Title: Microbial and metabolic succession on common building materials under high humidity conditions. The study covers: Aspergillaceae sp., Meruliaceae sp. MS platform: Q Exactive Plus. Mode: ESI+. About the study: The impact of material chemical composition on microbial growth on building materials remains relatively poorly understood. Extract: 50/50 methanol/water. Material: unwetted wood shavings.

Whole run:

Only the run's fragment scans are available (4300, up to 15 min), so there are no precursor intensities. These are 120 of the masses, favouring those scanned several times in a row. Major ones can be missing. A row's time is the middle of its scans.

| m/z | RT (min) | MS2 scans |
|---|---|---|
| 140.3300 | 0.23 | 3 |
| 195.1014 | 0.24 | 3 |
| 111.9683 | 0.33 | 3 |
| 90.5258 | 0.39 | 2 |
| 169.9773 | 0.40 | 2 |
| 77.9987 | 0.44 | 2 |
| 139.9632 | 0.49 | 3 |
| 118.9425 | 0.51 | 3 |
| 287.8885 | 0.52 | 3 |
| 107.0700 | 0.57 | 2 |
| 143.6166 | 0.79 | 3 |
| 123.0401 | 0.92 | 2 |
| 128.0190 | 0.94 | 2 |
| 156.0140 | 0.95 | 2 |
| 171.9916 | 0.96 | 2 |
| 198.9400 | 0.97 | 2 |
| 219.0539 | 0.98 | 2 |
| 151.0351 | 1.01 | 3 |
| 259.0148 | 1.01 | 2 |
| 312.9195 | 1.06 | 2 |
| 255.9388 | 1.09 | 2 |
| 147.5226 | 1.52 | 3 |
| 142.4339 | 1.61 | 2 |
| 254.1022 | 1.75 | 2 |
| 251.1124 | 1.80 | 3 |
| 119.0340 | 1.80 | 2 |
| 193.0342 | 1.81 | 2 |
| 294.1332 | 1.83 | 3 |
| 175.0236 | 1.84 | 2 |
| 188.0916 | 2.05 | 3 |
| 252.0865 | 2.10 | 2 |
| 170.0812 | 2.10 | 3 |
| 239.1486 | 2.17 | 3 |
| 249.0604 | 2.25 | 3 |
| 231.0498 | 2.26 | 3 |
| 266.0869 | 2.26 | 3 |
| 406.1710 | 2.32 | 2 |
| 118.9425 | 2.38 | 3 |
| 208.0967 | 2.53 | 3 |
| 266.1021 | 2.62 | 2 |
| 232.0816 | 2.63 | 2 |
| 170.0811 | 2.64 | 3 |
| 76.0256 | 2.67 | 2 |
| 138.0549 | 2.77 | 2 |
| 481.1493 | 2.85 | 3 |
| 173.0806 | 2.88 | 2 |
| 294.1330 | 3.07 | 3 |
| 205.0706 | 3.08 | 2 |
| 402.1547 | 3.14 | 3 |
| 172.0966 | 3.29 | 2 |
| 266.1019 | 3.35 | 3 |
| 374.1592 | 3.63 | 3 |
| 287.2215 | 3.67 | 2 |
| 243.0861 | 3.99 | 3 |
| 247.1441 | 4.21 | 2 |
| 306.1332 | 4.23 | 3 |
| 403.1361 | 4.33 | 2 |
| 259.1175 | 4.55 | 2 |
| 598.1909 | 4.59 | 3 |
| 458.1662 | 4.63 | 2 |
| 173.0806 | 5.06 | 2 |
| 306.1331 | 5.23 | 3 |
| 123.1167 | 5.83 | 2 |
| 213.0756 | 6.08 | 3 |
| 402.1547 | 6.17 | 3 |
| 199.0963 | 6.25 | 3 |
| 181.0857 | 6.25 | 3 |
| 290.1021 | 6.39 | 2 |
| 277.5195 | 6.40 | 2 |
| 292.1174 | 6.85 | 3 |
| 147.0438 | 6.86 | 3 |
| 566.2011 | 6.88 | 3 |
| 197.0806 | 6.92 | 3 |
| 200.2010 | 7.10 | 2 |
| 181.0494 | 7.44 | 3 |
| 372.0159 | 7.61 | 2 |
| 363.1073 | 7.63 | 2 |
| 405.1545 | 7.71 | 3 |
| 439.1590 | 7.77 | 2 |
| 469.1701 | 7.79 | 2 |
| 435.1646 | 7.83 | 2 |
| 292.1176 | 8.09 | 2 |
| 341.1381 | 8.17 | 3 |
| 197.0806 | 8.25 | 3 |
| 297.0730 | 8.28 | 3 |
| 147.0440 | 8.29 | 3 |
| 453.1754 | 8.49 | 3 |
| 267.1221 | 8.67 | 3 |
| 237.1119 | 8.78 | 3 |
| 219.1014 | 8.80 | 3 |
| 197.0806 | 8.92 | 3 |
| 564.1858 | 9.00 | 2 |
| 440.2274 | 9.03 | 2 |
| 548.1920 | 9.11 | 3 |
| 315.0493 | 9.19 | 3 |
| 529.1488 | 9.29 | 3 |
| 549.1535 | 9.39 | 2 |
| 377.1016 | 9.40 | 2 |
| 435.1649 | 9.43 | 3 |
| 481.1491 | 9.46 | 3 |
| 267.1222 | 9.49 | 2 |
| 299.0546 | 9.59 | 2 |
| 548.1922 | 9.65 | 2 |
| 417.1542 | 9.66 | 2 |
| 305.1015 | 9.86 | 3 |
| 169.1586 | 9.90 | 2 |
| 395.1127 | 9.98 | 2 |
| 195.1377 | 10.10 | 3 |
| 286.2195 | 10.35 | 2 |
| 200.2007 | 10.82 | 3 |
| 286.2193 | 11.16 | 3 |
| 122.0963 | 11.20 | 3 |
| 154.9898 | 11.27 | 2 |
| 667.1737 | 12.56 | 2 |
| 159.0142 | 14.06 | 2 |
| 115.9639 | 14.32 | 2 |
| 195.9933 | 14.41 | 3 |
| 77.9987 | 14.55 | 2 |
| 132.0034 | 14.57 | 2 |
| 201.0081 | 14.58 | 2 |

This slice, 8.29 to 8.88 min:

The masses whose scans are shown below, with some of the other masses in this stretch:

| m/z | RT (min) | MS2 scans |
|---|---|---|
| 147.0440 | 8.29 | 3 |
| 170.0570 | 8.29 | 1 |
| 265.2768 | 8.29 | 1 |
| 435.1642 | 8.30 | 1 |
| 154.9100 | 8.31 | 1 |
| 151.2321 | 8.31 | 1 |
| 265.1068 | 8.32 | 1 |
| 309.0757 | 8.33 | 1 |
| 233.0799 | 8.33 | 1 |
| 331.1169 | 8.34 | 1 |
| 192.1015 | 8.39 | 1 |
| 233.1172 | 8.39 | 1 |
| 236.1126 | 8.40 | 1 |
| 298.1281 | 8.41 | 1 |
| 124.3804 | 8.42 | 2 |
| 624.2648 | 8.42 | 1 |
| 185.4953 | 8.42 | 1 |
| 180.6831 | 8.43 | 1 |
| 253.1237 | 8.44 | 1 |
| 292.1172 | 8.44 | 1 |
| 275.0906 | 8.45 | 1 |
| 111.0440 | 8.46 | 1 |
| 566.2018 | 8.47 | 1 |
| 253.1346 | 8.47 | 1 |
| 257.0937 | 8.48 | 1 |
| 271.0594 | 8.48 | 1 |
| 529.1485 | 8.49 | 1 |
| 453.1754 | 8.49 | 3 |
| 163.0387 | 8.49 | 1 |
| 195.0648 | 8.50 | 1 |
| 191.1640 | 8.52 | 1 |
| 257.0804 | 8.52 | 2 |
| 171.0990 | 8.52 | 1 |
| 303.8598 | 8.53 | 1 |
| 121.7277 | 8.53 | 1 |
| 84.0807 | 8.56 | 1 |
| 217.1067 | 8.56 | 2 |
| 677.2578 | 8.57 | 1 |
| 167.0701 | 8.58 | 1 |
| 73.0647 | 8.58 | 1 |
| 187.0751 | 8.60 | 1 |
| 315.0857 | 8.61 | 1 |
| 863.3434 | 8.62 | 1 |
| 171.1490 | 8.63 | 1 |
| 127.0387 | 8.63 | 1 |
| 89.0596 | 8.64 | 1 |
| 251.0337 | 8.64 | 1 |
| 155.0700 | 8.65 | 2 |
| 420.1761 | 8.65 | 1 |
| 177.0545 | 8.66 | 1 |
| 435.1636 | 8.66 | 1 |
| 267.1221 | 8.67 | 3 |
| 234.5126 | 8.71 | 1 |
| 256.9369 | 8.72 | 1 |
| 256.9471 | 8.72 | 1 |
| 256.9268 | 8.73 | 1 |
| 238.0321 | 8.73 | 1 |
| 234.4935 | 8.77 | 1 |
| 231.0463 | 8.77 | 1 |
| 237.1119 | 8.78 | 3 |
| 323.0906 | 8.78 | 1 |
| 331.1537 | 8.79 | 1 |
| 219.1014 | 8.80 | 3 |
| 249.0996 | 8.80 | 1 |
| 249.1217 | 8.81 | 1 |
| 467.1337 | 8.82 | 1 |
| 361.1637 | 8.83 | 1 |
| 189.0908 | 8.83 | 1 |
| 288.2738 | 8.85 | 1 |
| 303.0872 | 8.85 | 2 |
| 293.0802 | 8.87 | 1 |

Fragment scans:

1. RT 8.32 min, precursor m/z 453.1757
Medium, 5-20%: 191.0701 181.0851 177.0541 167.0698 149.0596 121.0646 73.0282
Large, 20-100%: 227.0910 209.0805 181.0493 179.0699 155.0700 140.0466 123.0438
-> Composition C22H29O10+; not identified further. Likely class: Organooxygen compounds.
Peak formulas, by exact mass:
  227.0910 C11H15O5+
  209.0805 C11H13O4+
  191.0701 C11H11O3+
  181.0851 C10H13O3+
  181.0493 C9H9O4+
  179.0699 C10H11O3+
  177.0541 C10H9O3+
  167.0698 C9H11O3+
  155.0700 C8H11O3+
  149.0596 C9H9O2+
  140.0466 C7H8O3+•
  123.0438 C7H7O2+
  121.0646 C8H9O+
  73.0282 C3H5O2+

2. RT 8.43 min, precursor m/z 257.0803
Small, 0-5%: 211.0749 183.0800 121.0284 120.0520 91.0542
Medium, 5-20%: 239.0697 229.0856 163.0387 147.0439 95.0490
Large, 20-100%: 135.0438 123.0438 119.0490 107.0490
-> Composition C15H13O4+; not identified further.
Peak formulas, by exact mass:
  239.0697 C15H11O3+ (loss of H2O)
  229.0856 C14H13O3+ (loss of CO)
  211.0749 C14H11O2+ (loss of CH2O2)
  183.0800 C13H11O+ (loss of C2H2O3)
  163.0387 C9H7O3+ (loss of C6H6O)
  147.0439 C9H7O2+
  135.0438 C8H7O2+
  123.0438 C7H7O2+
  119.0490 C8H7O+
  107.0490 C7H7O+
  95.0490 C6H7O+
  91.0542 C7H7+

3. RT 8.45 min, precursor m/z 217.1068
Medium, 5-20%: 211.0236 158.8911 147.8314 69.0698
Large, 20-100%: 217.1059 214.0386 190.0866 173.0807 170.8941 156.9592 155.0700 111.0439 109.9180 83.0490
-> Tentative composition C10H17O5+.
Peak formulas, by exact mass:
  217.1059 C10H17O5+ precursor
  173.0807 C8H13O4+ (loss of C2H4O)
  155.0700 C8H11O3+ (loss of C2H6O2)
  111.0439 C6H7O2+
  83.0490 C5H7O+
  69.0698 C5H9+

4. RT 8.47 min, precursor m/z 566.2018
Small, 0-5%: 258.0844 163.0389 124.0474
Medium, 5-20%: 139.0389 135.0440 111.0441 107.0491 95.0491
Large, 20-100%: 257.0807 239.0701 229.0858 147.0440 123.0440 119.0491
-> Tentatively Afzelechin, Oc1ccc(C2Oc3cc(O)cc(O)c3CC2O)cc1 or a related isomer (C15H14O5, [2M+NH4]+). This ion alone may not settle the call.
Peak formulas, by exact mass:
  257.0807 C15H13O4+
  239.0701 C15H11O3+
  229.0858 C14H13O3+
  147.0440 C9H7O2+
  139.0389 C7H7O3+
  135.0440 C8H7O2+
  123.0440 C7H7O2+
  119.0491 C8H7O+
  111.0441 C6H7O2+
  107.0491 C7H7O+
  95.0491 C6H7O+

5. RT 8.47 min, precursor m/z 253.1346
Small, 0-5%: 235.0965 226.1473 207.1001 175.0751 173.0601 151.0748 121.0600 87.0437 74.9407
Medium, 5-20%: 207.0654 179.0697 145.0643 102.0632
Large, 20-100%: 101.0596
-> Tentative formulas, best first: C14H22O2P+, score 0.34.

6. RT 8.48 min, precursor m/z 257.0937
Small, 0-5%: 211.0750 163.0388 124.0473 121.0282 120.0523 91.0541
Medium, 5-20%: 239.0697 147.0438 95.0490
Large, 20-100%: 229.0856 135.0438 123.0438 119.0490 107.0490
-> Tentative formulas, best first: C12H18O4P+, score 0.44; C14H18KO2+, score 0.08. By mass alone: 123.0438 C7H7O2+, 107.0490 C7H7O+, 95.0490 C6H7O+.

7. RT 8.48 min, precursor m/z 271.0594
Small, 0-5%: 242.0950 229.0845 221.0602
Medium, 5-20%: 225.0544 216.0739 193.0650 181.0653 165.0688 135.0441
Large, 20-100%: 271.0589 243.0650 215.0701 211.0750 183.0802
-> Composition C15H11O5+; not identified further.
Peak formulas, by exact mass:
  271.0589 C15H11O5+ precursor
  243.0650 C14H11O4+ (loss of CO)
  225.0544 C14H9O3+ (loss of CH2O2)
  215.0701 C13H11O3+ (loss of C2O2)
  193.0650 C14H9O+ (loss of CH2O4)
  183.0802 C13H11O+ (loss of C2O4)
  181.0653 C13H9O+ (loss of C2H2O4)
  165.0688 C13H9+
  135.0441 C8H7O2+

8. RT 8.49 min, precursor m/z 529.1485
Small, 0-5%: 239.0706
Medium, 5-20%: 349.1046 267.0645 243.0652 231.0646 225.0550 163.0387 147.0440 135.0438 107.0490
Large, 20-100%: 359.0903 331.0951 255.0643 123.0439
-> Ion C30H25O9+, likely [M+H]+ of C30H24O9; structure open.
Peak formulas, by exact mass:
  359.0903 C22H15O5+
  331.0951 C21H15O4+
  267.0645 C16H11O4+
  255.0643 C15H11O4+
  243.0652 C14H11O4+
  239.0706 C15H11O3+
  231.0646 C13H11O4+
  225.0550 C14H9O3+
  163.0387 C9H7O3+
  147.0440 C9H7O2+
  135.0438 C8H7O2+
  123.0439 C7H7O2+
  107.0490 C7H7O+

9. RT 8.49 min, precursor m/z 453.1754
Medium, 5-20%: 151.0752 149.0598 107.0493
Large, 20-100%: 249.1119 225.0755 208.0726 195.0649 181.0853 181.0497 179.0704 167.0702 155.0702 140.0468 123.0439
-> Composition C22H29O10+; not identified further.
Peak formulas, by exact mass:
  249.1119 C14H17O4+
  225.0755 C11H13O5+
  208.0726 C11H12O4+•
  195.0649 C10H11O4+
  181.0853 C10H13O3+
  181.0497 C9H9O4+
  179.0704 C10H11O3+
  167.0702 C9H11O3+
  155.0702 C8H11O3+
  151.0752 C9H11O2+
  149.0598 C9H9O2+
  140.0468 C7H8O3+•
  123.0439 C7H7O2+
  107.0493 C7H7O+

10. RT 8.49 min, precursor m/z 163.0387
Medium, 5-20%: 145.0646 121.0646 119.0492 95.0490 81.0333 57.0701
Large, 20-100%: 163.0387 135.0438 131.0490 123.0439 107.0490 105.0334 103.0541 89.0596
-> Composition C9H7O3+; not identified further.
Peak formulas, by exact mass:
  163.0387 C9H7O3+ precursor
  135.0438 C8H7O2+ (loss of CO)
  119.0492 C8H7O+ (loss of CO2)
  107.0490 C7H7O+ (loss of C2O2)
  105.0334 C7H5O+ (loss of C2H2O2)
  81.0333 C5H5O+ (loss of C4H2O2)

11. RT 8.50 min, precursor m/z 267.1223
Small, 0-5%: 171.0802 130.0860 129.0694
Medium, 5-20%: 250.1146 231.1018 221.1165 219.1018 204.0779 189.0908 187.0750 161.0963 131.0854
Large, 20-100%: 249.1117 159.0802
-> Ion C14H19O5+, likely [M+H]+ of C14H18O5; structure open.
Peak formulas, by exact mass:
  249.1117 C14H17O4+ (loss of H2O)
  231.1018 C14H15O3+ (loss of 2 H2O)
  221.1165 C13H17O3+ (loss of CH2O2)
  219.1018 C13H15O3+ (loss of CH4O2)
  189.0908 C12H13O2+ (loss of C2H6O3)
  187.0750 C12H11O2+
  171.0802 C12H11O+
  161.0963 C11H13O+
  159.0802 C11H11O+
  131.0854 C10H11+
  129.0694 C10H9+

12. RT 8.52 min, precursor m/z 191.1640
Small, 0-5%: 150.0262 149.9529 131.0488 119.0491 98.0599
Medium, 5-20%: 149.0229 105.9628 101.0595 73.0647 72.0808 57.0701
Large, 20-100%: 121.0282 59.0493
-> Ion C10H23O3+, likely [M+H]+ of C10H22O3; structure open. Likely class: Organooxygen compounds.
Peak formulas, by exact mass:
  101.0595 C5H9O2+
  73.0647 C4H9O+
  59.0493 C3H7O+
  57.0701 C4H9+

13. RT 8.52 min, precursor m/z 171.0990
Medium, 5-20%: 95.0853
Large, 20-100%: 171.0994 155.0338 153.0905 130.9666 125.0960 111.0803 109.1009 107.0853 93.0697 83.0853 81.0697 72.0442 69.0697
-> Composition C7H16NaO3+; not identified further. This ion alone may not settle the call.

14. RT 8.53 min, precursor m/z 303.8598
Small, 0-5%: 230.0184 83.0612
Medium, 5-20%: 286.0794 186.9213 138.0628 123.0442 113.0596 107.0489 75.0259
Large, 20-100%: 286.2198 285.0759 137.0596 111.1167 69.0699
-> By mass alone: 69.0699 C5H9+.

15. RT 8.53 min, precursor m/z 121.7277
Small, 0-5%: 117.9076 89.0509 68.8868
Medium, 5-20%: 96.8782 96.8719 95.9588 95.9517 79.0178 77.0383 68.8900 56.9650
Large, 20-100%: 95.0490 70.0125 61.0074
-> Not annotated.

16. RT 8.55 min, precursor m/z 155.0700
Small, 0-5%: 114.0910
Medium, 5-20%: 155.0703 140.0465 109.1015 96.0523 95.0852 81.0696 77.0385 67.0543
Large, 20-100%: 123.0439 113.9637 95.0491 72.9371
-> Composition C8H11O3+; not identified further. Likely class: Phenols.
Peak formulas, by exact mass:
  155.0703 C8H11O3+ precursor
  123.0439 C7H7O2+ (loss of CH4O)
  95.0491 C6H7O+ (loss of C2H4O2)
  81.0696 C6H9+ (loss of C2H2O3)
  77.0385 C6H5+ (loss of C2H6O3)
  67.0543 C5H7+ (loss of C3H4O3)

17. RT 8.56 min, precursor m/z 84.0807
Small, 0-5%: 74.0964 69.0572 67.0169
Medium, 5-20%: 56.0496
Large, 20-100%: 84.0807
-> Ion C5H10N+, likely [M+H]+ of C5H9N; structure open.
Peak formulas, by exact mass:
  84.0807 C5H10N+ precursor
  56.0496 C3H6N+ (loss of C2H4)
Chance of each structure for C5H9N [M+H]+:
  Pentanenitrile, CCCCC#N (0.30)
  1-methyl-1-azaspiro[2.2]pentane, CN1CC12CC2 (0.07)
  2-ethylcyclopropan-1-imine, CCC1CC1=N (0.05)
  none of these (0.58)

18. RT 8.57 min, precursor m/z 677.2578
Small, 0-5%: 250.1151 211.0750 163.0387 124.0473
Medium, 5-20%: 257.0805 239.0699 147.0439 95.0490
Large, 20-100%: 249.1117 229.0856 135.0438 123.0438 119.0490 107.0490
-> By mass alone: 123.0438 C7H7O2+, 107.0490 C7H7O+, 95.0490 C6H7O+.

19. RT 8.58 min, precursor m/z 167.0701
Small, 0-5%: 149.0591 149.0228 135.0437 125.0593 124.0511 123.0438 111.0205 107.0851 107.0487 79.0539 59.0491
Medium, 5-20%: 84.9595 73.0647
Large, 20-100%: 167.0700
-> Ion C9H11O3+, likely [M+H]+ of C9H10O3; structure open.

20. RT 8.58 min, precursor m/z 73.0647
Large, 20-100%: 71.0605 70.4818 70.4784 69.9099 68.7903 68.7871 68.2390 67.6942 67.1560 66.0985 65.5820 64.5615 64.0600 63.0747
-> Ion C4H9O+, likely [M+H]+ of C4H8O; structure open.

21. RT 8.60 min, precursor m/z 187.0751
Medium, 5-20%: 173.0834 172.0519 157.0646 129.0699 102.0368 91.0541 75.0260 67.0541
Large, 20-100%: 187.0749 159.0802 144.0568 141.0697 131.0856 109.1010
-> Composition C12H11O2+; not identified further.
Peak formulas, by exact mass:
  187.0749 C12H11O2+ precursor
  172.0519 C11H8O2+•
  159.0802 C11H11O+ (loss of CO)
  157.0646 C11H9O+ (loss of CH2O)
  144.0568 C10H8O+•
  141.0697 C11H9+ (loss of CH2O2)
  131.0856 C10H11+ (loss of C2O2)
  129.0699 C10H9+ (loss of C2H2O2)
  91.0541 C7H7+ (loss of C5H4O2)
  67.0541 C5H7+

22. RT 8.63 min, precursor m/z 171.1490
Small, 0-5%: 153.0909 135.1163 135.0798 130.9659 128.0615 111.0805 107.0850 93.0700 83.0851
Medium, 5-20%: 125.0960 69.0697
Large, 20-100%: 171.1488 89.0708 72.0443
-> Tentatively 3-Cyclohexyl-1,1-dimethylurea, CN(C)C(=O)NC1CCCCC1 or a related isomer (C9H18N2O, [M+H]+).
Peak formulas, by exact mass:
  171.1488 C9H19N2O+ precursor
  125.0960 C8H13O+ (loss of CH6N2)
  111.0805 C7H11O+ (loss of C2H8N2)
  107.0850 C8H11+
  93.0700 C7H9+
  89.0708 C3H9N2O+ (loss of C6H10)
  83.0851 C6H11+ (loss of C3H8N2O)
  72.0443 C3H6NO+ (loss of C6H13N)
  69.0697 C5H9+
Chance of each structure for C9H18N2O [M+H]+:
  3-Cyclohexyl-1,1-dimethylurea, CN(C)C(=O)NC1CCCCC1 (0.32)
  none of these (0.68)

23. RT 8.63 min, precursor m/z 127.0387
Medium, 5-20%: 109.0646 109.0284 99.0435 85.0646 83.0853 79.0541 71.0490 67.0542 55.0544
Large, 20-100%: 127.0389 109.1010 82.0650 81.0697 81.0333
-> Tentative composition C6H7O3+.

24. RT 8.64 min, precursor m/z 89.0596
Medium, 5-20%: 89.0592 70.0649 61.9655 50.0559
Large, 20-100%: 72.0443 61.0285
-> Precursor loses C2H4 to 61.0285. By mass alone: 61.0285 C2H5O2+.

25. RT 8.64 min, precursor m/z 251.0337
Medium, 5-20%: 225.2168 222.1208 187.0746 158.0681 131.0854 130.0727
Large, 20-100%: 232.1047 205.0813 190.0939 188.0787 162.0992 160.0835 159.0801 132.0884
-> Not annotated.

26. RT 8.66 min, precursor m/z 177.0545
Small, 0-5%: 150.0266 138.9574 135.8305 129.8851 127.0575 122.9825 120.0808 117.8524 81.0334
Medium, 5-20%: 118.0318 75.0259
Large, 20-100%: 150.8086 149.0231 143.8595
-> Tentative composition C10H9O3+. May be an in-source fragment.
Peak formulas, by exact mass:
  149.0231 C8H5O3+ (loss of C2H4)

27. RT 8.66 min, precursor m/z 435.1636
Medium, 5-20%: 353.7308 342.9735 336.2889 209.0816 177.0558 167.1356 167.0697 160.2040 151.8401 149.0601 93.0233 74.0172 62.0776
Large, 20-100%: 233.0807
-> Tentative composition C20H28NaO9+. This ion alone may not settle the call.
Peak formulas, by exact mass:
  233.0807 C13H13O4+
  167.0697 C9H11O3+
  149.0601 C9H9O2+

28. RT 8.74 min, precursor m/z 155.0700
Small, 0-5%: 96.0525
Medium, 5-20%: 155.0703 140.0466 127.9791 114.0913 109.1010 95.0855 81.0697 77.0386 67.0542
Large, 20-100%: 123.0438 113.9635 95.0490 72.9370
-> Composition C8H11O3+; not identified further. Likely class: Phenols. May be an in-source fragment.
Peak formulas, by exact mass:
  155.0703 C8H11O3+ precursor
  123.0438 C7H7O2+ (loss of CH4O)
  95.0490 C6H7O+ (loss of C2H4O2)
  81.0697 C6H9+ (loss of C2H2O3)
  77.0386 C6H5+ (loss of C2H6O3)
  67.0542 C5H7+ (loss of C3H4O3)

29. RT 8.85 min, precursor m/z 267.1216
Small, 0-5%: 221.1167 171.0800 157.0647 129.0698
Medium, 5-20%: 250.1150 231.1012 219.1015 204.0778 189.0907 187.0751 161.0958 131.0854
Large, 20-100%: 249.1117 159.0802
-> Ion C14H19O5+, likely [M+H]+ of C14H18O5; structure open.
Peak formulas, by exact mass:
  249.1117 C14H17O4+ (loss of H2O)
  231.1012 C14H15O3+ (loss of 2 H2O)
  221.1167 C13H17O3+ (loss of CH2O2)
  219.1015 C13H15O3+ (loss of CH4O2)
  189.0907 C12H13O2+ (loss of C2H6O3)
  187.0751 C12H11O2+
  161.0958 C11H13O+
  159.0802 C11H11O+
  157.0647 C11H9O+
  131.0854 C10H11+

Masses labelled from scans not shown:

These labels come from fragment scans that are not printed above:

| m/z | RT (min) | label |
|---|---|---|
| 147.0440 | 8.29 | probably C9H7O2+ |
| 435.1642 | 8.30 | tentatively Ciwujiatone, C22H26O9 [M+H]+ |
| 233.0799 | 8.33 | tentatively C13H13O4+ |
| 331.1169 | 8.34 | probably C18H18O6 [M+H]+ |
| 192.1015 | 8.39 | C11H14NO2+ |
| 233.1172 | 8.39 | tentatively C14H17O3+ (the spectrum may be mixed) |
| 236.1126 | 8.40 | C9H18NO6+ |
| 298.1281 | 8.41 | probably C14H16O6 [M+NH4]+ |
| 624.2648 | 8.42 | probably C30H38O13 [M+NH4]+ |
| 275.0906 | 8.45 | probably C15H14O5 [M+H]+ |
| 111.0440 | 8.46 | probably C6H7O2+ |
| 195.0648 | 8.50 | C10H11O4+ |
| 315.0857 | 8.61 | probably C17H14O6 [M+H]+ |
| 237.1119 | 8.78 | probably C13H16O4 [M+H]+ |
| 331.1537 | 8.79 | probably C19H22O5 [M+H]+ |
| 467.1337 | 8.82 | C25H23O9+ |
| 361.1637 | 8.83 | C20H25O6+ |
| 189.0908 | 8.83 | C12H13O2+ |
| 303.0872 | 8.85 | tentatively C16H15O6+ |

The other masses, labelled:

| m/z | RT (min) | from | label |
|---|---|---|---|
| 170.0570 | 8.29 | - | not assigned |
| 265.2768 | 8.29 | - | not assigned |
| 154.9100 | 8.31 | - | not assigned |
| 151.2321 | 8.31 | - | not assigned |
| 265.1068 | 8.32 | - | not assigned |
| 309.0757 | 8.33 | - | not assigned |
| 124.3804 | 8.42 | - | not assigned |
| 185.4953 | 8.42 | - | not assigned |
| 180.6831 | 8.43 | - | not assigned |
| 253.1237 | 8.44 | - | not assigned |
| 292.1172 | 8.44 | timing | probably [M+NH4]+ of the molecule that gives 566.2018 (tentatively Afzelechin or an isomer) |
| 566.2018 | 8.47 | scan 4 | tentatively Afzelechin or an isomer, C15H14O5 [2M+NH4]+ |
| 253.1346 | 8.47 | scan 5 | not assigned |
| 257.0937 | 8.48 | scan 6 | not assigned |
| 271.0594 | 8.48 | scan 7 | C15H11O5+ |
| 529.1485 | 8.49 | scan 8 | probably C30H24O9 [M+H]+ |
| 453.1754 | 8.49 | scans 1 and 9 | C22H29O10+ |
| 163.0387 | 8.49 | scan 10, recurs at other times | C9H7O3+ (perhaps background, or a peak's tail) |
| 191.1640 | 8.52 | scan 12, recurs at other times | probably C10H22O3 [M+H]+ (perhaps background, or a peak's tail) |
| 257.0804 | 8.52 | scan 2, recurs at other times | C15H13O4+ (perhaps background, or a peak's tail) |
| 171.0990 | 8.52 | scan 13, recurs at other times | probably C7H16NaO3+ (perhaps background, or a peak's tail) |
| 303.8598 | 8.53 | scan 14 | not assigned |
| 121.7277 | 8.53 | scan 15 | not assigned |
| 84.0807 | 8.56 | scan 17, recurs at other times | probably C5H9N [M+H]+ (perhaps background, or a peak's tail) |
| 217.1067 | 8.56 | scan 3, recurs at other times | tentatively C10H17O5+ (perhaps background, or a peak's tail) |
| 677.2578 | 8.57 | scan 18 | not assigned |
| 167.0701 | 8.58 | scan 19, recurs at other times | probably C9H10O3 [M+H]+ (perhaps background, or a peak's tail) |
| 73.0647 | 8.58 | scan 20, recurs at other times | probably C4H8O [M+H]+ (perhaps background, or a peak's tail) |
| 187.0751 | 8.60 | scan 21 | C12H11O2+ |
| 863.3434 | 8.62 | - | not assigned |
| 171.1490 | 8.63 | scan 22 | tentatively 3-Cyclohexyl-1,1-dimethylurea or an isomer, C9H18N2O [M+H]+ |
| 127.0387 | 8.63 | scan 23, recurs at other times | tentatively C6H7O3+ (perhaps background, or a peak's tail) |
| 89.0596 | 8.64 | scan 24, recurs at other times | not assigned (perhaps background, or a peak's tail) |
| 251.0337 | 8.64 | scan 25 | not assigned |
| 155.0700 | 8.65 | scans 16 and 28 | C8H11O3+ |
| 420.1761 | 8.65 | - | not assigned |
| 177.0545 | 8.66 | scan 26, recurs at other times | tentatively C10H9O3+ (perhaps background, or a peak's tail) |
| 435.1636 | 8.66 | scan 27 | tentatively C20H28NaO9+ |
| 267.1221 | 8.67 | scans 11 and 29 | probably C14H18O5 [M+H]+ |
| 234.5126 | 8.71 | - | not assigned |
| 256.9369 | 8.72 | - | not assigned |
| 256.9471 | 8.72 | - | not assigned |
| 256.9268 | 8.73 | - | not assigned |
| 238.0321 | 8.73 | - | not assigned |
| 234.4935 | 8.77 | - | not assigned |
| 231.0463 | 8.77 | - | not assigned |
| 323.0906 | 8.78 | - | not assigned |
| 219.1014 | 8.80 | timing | probably [M+H-H2O]+ of the molecule that gives 237.1119 (C13H16O4) |
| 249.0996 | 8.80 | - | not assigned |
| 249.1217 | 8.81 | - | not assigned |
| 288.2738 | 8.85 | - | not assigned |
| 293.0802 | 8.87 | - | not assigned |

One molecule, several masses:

- At 8.47 min, 2 masses probably come from one molecule, tentatively Afzelechin or an isomer (C15H14O5): 566.2018 [2M+NH4]+ and 292.1172 [M+NH4]+.
- At 8.78 min, 2 masses probably come from one molecule, C13H16O4: 237.1119 [M+H]+ and 219.1014 [M+H-H2O]+.